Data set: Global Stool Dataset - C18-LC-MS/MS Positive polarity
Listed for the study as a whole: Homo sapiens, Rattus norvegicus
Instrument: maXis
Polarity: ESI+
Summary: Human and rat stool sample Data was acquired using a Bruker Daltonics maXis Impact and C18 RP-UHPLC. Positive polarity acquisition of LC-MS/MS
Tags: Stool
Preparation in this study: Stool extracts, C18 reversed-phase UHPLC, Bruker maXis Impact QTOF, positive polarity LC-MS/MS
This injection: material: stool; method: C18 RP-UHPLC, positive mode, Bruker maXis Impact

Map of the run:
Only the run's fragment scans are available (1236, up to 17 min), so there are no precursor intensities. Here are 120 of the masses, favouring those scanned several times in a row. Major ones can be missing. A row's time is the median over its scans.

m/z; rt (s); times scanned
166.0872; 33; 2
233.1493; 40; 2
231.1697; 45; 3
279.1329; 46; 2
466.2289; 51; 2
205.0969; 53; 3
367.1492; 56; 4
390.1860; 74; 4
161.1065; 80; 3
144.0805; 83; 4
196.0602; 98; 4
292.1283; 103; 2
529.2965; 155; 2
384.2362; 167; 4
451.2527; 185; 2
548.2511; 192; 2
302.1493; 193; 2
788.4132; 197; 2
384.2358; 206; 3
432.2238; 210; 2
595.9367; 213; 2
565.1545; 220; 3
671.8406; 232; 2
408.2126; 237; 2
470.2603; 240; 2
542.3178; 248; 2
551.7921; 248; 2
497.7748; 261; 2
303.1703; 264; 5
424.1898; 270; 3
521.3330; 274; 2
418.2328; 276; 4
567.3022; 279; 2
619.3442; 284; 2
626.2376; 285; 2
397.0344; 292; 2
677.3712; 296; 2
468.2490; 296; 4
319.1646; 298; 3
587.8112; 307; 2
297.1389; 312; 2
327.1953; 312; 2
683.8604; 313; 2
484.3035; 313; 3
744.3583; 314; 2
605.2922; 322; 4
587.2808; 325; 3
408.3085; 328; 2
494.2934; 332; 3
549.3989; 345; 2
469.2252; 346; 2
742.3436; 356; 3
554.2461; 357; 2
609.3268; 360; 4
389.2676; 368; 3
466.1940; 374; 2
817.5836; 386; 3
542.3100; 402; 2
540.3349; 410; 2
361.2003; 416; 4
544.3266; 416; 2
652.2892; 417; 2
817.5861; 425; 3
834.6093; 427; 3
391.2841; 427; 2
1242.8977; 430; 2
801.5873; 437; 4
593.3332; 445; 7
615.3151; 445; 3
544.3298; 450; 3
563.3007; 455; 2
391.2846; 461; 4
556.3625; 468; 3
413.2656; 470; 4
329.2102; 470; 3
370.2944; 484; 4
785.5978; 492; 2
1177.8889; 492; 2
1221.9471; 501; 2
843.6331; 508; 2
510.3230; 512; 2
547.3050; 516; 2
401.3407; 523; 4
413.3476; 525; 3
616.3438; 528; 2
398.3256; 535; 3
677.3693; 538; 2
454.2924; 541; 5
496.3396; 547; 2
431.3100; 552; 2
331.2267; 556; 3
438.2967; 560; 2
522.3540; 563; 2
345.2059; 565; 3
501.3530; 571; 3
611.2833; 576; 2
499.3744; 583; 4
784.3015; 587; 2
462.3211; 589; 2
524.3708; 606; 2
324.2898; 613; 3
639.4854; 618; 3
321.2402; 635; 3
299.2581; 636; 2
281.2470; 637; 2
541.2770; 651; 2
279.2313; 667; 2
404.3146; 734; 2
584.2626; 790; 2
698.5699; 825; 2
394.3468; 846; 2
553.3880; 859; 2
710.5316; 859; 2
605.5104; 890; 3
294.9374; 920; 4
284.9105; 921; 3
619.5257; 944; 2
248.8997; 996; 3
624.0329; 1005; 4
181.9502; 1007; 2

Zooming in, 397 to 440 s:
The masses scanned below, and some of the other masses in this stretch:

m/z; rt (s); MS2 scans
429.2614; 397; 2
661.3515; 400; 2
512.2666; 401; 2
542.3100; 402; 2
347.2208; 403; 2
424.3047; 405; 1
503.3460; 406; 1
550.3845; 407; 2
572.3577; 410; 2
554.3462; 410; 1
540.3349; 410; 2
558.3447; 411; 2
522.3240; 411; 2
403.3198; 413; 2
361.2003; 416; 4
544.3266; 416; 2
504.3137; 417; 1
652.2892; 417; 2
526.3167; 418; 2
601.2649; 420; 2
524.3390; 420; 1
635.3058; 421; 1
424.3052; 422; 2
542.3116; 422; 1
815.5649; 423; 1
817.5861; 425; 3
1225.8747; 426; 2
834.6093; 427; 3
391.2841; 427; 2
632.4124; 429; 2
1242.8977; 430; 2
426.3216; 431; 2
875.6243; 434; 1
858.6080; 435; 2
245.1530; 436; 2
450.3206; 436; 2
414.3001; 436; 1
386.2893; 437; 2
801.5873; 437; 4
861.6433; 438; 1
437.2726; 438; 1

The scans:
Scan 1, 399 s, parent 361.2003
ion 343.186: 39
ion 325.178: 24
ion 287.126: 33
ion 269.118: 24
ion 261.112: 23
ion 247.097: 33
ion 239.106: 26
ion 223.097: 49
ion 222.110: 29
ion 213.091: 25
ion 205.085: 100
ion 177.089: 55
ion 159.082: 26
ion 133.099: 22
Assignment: Ion formula C21H29O5+; adduct and structure open. (p = 0.99)

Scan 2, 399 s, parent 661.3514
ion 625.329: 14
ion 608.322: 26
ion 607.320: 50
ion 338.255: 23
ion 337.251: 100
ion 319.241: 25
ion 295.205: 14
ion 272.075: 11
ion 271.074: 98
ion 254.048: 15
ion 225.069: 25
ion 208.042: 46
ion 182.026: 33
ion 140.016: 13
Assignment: C35H53N2O8S+; most likely C35H52N2O8S as [M+H]+. No structure assigned. (p = 0.93). Likely class: Steroids and steroid derivatives.
Structure candidates for C35H52N2O8S [M+H]+, most likely first: 0.22 CC(=O)Nc1ccc(O)c(SCC(NC(=O)CCC(C)C2CCC3C4C(O)CC5CC(O)CCC5(C)C4CC(O)C23C)C(=O)O)c1 (in silico); 0.78 something else

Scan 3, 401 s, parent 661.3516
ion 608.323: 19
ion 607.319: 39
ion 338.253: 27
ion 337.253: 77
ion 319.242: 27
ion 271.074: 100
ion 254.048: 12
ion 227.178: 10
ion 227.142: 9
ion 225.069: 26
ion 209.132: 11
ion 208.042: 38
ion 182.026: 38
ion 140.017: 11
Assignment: C35H53N2O8S+; most likely C35H52N2O8S as [M+H]+. No structure assigned. (p = 0.93). Likely class: Steroids and steroid derivatives.
Structure candidates for C35H52N2O8S [M+H]+, most likely first: 0.22 CC(=O)Nc1ccc(O)c(SCC(NC(=O)CCC(C)C2CCC3C4C(O)CC5CC(O)CCC5(C)C4CC(O)C23C)C(=O)O)c1 (in silico); 0.78 something else

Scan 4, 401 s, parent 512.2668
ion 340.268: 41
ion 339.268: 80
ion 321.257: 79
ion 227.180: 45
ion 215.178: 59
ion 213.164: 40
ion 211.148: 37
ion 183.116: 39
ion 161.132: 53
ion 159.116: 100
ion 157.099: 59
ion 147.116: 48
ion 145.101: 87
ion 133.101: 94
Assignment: Ion formula probably C26H42NO7S+. (p = 0.67). Likely class: Steroids and steroid derivatives.
Structure candidates for C26H41NO7S [M+H]+, most likely first: 0.13 CC(CCC(=O)NCC(=O)O)C1CCC2C3CC=C4CC(OS(=O)(=O)O)CCC4(C)C3CCC12C; 0.87 something else

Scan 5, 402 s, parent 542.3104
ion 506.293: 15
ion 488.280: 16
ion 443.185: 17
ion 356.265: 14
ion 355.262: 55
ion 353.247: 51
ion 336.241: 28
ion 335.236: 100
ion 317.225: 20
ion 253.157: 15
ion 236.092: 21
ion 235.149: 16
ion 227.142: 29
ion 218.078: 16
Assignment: Precursor loses 3 H2O to 488.280. Formula: undetermined. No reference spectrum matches.

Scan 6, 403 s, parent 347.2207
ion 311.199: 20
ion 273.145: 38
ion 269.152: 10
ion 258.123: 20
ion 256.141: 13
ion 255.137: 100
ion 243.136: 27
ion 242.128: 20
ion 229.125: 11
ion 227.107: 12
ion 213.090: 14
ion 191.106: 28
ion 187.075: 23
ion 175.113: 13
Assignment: Precursor loses 2 H2O to 311.199. Ion formula probably C21H31O4+. Some main peaks are unassigned, so the spectrum may be mixed.

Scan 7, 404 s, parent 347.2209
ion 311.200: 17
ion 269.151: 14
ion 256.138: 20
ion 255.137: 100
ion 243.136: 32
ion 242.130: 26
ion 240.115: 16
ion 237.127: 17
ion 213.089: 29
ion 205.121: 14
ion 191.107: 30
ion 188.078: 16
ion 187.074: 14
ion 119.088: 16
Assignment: Precursor loses 2 H2O to 311.200. Ion formula probably C21H31O4+. A better scan would help confirm this. Some main peaks are unassigned, so the spectrum may be mixed.

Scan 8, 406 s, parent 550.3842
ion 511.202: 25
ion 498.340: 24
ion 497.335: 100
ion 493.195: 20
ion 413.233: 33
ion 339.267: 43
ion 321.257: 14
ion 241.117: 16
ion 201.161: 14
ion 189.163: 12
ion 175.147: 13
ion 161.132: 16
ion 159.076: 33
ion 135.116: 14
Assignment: C30H51N3O6, [M+H]+: Citrulline-UDCA or an isomer (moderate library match). CC(CCC(=O)NC(CCCNC(N)=O)C(=O)O)C1CCC2C3C(O)CC4CC(O)CCC4(C)C3CCC12C The spectrum does not separate it from Citrulline-HDCA (CC(CCC(=O)NC(CCCNC(N)=O)C(=O)O)C1CCC2C3CC(O)C4CC(O)CCC4(C)C3CCC12C).

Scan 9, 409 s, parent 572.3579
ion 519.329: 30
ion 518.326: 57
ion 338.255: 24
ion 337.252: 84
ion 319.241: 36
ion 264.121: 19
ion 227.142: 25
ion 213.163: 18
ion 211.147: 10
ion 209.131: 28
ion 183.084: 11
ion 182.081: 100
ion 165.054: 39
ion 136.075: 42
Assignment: C33H49NO7, seen as [M+H]+. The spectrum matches Tyr-CA, CC(CCC(=O)NC(Cc1ccc(O)cc1)C(=O)O)C1CCC2C3C(O)CC4CC(O)CCC4(C)C3CC(O)C12C (MSI level 2).

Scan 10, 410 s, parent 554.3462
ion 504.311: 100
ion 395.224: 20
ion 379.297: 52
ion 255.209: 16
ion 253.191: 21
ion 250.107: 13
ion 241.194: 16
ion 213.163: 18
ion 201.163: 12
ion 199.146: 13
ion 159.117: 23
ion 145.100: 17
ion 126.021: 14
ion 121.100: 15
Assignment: Ion formula probably C33H48NO6+. This ion alone may not settle the call. (p = 0.71)

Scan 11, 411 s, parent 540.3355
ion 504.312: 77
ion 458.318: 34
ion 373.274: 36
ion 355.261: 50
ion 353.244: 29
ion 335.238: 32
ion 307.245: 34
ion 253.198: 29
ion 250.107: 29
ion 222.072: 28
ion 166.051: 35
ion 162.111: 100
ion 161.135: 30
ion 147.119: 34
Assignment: Precursor loses 2 H2O to 504.312. Ion formula probably C29H50NO6S+. (p = 0.56) Likely class: Steroids and steroid derivatives.

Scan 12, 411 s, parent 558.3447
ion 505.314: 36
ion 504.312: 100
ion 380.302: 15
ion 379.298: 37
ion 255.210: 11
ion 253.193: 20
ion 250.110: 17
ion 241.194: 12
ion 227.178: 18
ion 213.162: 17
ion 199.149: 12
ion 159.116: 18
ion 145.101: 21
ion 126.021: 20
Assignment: C29H52NO7S+; most likely C29H51NO7S as [M+H]+. No structure assigned. (p = 0.90). Likely class: Steroids and steroid derivatives.
Structure candidates for C29H51NO7S [M+H]+, most likely first: 0.44 CC(CCCC(C)C1CCC2C3C(O)CC4CC(O)CCC4(C)C3CC(O)C12C)C(=O)NCCS(=O)(=O)O; 0.56 something else

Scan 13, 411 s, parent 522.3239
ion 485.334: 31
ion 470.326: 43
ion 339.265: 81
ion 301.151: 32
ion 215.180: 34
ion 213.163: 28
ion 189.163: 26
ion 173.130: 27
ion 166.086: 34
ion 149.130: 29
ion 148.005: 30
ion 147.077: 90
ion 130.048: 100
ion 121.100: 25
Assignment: Ion formula probably C29H48NO5S+. A better scan would help confirm this.

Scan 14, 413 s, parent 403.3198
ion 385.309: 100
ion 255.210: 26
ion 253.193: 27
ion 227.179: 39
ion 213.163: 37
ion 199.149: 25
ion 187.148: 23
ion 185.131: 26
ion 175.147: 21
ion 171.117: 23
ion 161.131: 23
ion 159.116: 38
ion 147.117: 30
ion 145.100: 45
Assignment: [M+H-2H2O]+ of C26H46O5; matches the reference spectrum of CC(CCC(O)CCO)C1CCC2C3C(O)CC4CC(O)CCC4(C)C3CC(O)C12C. Belongs to Steroids and steroid derivatives.

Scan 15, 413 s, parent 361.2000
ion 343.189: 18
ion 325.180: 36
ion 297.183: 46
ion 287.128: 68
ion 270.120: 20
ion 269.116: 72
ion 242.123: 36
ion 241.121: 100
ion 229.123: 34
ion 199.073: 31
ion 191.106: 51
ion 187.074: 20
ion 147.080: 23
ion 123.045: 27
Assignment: C21H29O5+; most likely C21H28O5 as [M+H]+. No structure assigned. (p = 0.94).
Structure candidates for C21H28O5 [M+H]+, most likely first: 0.09 CCCC(O)Cc1cc(O)c2c(c1)OC(C)(C)C1CCC(C(=O)O)=CC21; 0.06 CCCCC(O)c1cc(O)c2c(c1)OC(C)(C)C1CCC(C(=O)O)=CC21; 0.04 C=C(C)C1CCC(C(=O)O)=CC1c1c(O)cc(CCC(O)CC)cc1O; 0.04 CCC(O)CCc1cc(O)c2c(c1)OC(C)(C)C1CCC(C(=O)O)=CC21 (in silico); 0.77 something else

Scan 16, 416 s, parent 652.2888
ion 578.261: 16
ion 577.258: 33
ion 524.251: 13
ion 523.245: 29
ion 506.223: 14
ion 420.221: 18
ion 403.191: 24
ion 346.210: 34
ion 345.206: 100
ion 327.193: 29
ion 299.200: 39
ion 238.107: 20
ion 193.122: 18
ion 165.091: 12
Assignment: C31H46N3O10S+; most likely C31H45N3O10S as [M+H]+. No structure assigned. (p = 0.97). Likely class: Carboxylic acids and derivatives.
Structure candidates for C31H45N3O10S [M+H]+, most likely first: 0.07 CCCCCc1cc(O)c2c(c1)OC(C)(C)C1CCC(C(=O)O)C(SCC(NC(=O)CCC(N)C(=O)O)C(=O)NCC(=O)O)C21 (in silico); 0.05 CCCCCc1cc(O)c2c(c1)OC(C)(C)C1CC(SCC(NC(=O)CCC(N)C(=O)O)C(=O)NCC(=O)O)C(C(=O)O)CC21 (in silico); 0.88 something else

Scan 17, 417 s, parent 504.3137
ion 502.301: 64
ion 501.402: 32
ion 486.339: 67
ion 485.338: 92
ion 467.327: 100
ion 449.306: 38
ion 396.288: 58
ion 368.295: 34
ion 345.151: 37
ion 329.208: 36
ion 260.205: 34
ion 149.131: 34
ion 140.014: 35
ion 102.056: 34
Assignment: Ion formula probably C29H46NO4S+. May be an in-source fragment.

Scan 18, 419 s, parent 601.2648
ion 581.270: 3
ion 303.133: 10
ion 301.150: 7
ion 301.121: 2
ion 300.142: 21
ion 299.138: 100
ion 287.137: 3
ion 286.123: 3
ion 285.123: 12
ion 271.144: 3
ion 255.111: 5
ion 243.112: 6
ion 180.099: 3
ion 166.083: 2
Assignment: C33H37N4O7+; most likely C33H36N4O7 as [M+H]+. No structure assigned. (p = 0.92) Likely class: Tetrapyrroles and derivatives.

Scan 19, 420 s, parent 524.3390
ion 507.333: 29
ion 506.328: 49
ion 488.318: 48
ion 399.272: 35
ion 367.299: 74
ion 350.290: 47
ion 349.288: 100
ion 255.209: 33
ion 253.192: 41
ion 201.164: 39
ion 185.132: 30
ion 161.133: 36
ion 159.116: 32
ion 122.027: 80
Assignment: C29H50NO5S+; most likely C29H49NO5S as [M+H]+. No structure assigned. (p = 0.79) Likely class: Steroids and steroid derivatives.

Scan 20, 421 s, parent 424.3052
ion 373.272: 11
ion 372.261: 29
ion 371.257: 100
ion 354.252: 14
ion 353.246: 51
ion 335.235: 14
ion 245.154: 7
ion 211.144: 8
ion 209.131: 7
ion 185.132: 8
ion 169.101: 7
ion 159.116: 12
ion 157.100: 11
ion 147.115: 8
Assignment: [M+NH4]+ of C24H38O5; probably 3-Dehydrocholic acid, CC(CCC(=O)O)C1CCC2C3C(O)CC4CC(=O)CCC4(C)C3CC(O)C12C or a near isomer. (p = 0.85). Likely class: Steroids and steroid derivatives.
Structure candidates for C24H38O5 [M+NH4]+, most likely first: 0.38 3-Dehydrocholic acid, CC(CCC(=O)O)C1CCC2C3C(O)CC4CC(=O)CCC4(C)C3CC(O)C12C; 0.62 something else

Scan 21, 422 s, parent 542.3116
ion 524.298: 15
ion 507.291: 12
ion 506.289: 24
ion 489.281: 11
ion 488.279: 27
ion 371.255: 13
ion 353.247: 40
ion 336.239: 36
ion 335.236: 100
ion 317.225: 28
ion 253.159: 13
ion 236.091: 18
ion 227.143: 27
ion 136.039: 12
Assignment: Precursor loses H2O to 524.298, 2 H2O to 506.289, 3 H2O to 488.279. Tentative formulas, best first: C31H44NO7+ 0.85. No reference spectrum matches.

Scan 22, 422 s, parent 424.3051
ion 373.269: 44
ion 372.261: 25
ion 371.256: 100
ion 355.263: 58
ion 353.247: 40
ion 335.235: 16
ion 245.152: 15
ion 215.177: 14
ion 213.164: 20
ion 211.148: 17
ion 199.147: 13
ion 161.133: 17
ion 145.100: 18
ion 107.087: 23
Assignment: [M+NH4]+ of C24H38O5; a weak lead is 3-alpha-7-beta-12-keto, CC(CCC(=O)O)C1CCC2C3C(O)CC4CC(O)CCC4(C)C3CC(=O)C12C or something close to it. (p = 0.60). Likely class: Steroids and steroid derivatives.
Structure candidates for C24H38O5 [M+NH4]+, most likely first: 0.39 3-alpha-7-beta-12-keto, CC(CCC(=O)O)C1CCC2C3C(O)CC4CC(O)CCC4(C)C3CC(=O)C12C; 0.11 6alpha,7alpha-Dihydroxy-3-oxo-5beta-cholan-24-oic Acid, CC(CCC(=O)O)C1CCC2C3C(O)C(O)C4CC(=O)CCC4(C)C3CCC12C; 0.05 6beta,12alpha-Dihydroxy-3-oxo-5beta-cholan-24-oic Acid, CC(CCC(=O)O)C1CCC2C3CC(O)C4CC(=O)CCC4(C)C3CC(O)C12C; 0.04 CC(CCC(=O)O)C1CCC2C3CCC4CC(O)CC(=O)C4(C)C3CC(O)C12C; 0.03 CC(CCC(=O)O)C1CCC2C3OC(=O)CC4CC(O)CCC4(C)C3CCC12C; 0.38 something else

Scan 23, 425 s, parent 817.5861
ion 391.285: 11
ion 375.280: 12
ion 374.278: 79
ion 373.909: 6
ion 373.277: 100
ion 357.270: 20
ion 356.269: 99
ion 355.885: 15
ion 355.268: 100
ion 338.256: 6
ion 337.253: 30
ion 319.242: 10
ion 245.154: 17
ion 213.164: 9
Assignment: Ion formula C48H81O10+; adduct and structure open.

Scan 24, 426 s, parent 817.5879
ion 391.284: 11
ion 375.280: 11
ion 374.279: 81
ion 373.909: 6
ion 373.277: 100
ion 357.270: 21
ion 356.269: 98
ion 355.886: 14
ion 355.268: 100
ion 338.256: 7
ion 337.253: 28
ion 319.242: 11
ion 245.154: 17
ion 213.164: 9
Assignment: Ion formula C48H81O10+; adduct and structure open. (p = 1.00) Likely class: Steroids and steroid derivatives.

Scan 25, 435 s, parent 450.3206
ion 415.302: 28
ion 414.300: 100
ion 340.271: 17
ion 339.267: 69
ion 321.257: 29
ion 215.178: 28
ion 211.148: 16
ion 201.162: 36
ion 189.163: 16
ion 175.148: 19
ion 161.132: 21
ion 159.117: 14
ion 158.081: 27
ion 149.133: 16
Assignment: Precursor loses 2 H2O to 414.300. [M+H]+ of C26H43NO5, probably Glycoursodeoxycholic acid, CC(CCC(=O)NCC(=O)O)C1CCC2C3C(O)CC4CC(O)CCC4(C)C3CCC12C. (p = 0.83). Likely class: Steroids and steroid derivatives.
Structure candidates for C26H43NO5 [M+H]+, most likely first: 0.83 Glycoursodeoxycholic acid, CC(CCC(=O)NCC(=O)O)C1CCC2C3C(O)CC4CC(O)CCC4(C)C3CCC12C; 0.03 glycodeoxycholic acid, CC(CCC(=O)NCC(=O)O)C1CCC2C3CCC4CC(O)CCC4(C)C3CC(O)C12C; 0.14 something else

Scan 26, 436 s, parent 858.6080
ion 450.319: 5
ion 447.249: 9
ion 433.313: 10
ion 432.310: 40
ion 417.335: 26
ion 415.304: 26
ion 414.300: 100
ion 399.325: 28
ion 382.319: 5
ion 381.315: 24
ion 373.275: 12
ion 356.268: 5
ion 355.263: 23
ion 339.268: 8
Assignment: Ion formula probably C50H84NO10+. This ion alone may not settle the call. (p = 0.57)

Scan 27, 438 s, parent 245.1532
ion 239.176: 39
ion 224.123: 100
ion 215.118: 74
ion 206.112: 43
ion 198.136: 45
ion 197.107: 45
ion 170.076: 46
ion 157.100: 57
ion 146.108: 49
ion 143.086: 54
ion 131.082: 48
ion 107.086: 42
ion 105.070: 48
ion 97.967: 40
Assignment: Ion formula probably C16H21O2+. Some main peaks are unassigned, so the spectrum may be mixed.

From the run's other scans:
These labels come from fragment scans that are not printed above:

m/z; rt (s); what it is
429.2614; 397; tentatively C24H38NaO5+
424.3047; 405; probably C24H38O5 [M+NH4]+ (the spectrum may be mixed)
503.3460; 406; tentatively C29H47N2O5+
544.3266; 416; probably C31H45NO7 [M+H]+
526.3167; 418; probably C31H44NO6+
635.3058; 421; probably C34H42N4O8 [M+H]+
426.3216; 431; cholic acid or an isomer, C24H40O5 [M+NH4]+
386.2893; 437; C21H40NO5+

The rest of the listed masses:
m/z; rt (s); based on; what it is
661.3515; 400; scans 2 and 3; probably C35H52N2O8S [M+H]+
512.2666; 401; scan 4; tentatively C26H42NO7S+
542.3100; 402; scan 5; unlabelled
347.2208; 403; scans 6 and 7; tentatively C21H31O4+ (the spectrum may be mixed)
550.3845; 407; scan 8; tentatively Citrulline-UDCA or an isomer, C30H51N3O6 [M+H]+
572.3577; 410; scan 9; putatively Tyr-CA, C33H49NO7 [M+H]+
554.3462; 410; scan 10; tentatively C33H48NO6+
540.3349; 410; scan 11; tentatively C29H50NO6S+
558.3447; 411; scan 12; probably C29H51NO7S [M+H]+
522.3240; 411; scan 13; tentatively C29H48NO5S+
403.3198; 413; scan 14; putatively CC(CCC(O)CCO)C1CCC2C3C(O)CC4CC(O)CCC4(C)C3CC(O)C12C, C26H46O5 [M+H-2H2O]+
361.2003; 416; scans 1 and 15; probably C21H28O5 [M+H]+
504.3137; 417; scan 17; tentatively C29H46NO4S+
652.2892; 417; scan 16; probably C31H45N3O10S [M+H]+
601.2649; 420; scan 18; probably C33H36N4O7 [M+H]+
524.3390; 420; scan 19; probably C29H49NO5S [M+H]+
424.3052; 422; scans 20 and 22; likely 3-Dehydrocholic acid or an isomer, C24H38O5 [M+NH4]+
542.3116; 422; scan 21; unlabelled
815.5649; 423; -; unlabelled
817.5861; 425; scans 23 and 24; probably C48H81O10+
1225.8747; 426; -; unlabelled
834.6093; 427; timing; probably [2M+NH4]+ of the molecule that gives 426.3216 (cholic acid or an isomer)
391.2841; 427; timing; probably [M+H-H2O]+ of the molecule that gives 426.3216 (cholic acid or an isomer)
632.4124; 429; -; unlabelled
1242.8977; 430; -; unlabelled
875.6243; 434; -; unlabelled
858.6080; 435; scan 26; tentatively C50H84NO10+
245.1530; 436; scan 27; tentatively C16H21O2+ (the spectrum may be mixed)
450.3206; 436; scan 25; likely Glycoursodeoxycholic acid, C26H43NO5 [M+H]+
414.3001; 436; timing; probably [M+H-2H2O]+ of the molecule that gives 450.3206 (likely Glycoursodeoxycholic acid)
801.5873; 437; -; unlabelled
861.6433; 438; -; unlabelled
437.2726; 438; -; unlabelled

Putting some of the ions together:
- At 431 s, 3 masses probably come from one molecule, cholic acid or an isomer (C24H40O5): 426.3216 [M+NH4]+, 391.2841 [M+H-H2O]+ and 834.6093 [2M+NH4]+.
- At 436 s, 2 masses probably come from one molecule, likely Glycoursodeoxycholic acid (C26H43NO5): 450.3206 [M+H]+ and 414.3001 [M+H-2H2O]+.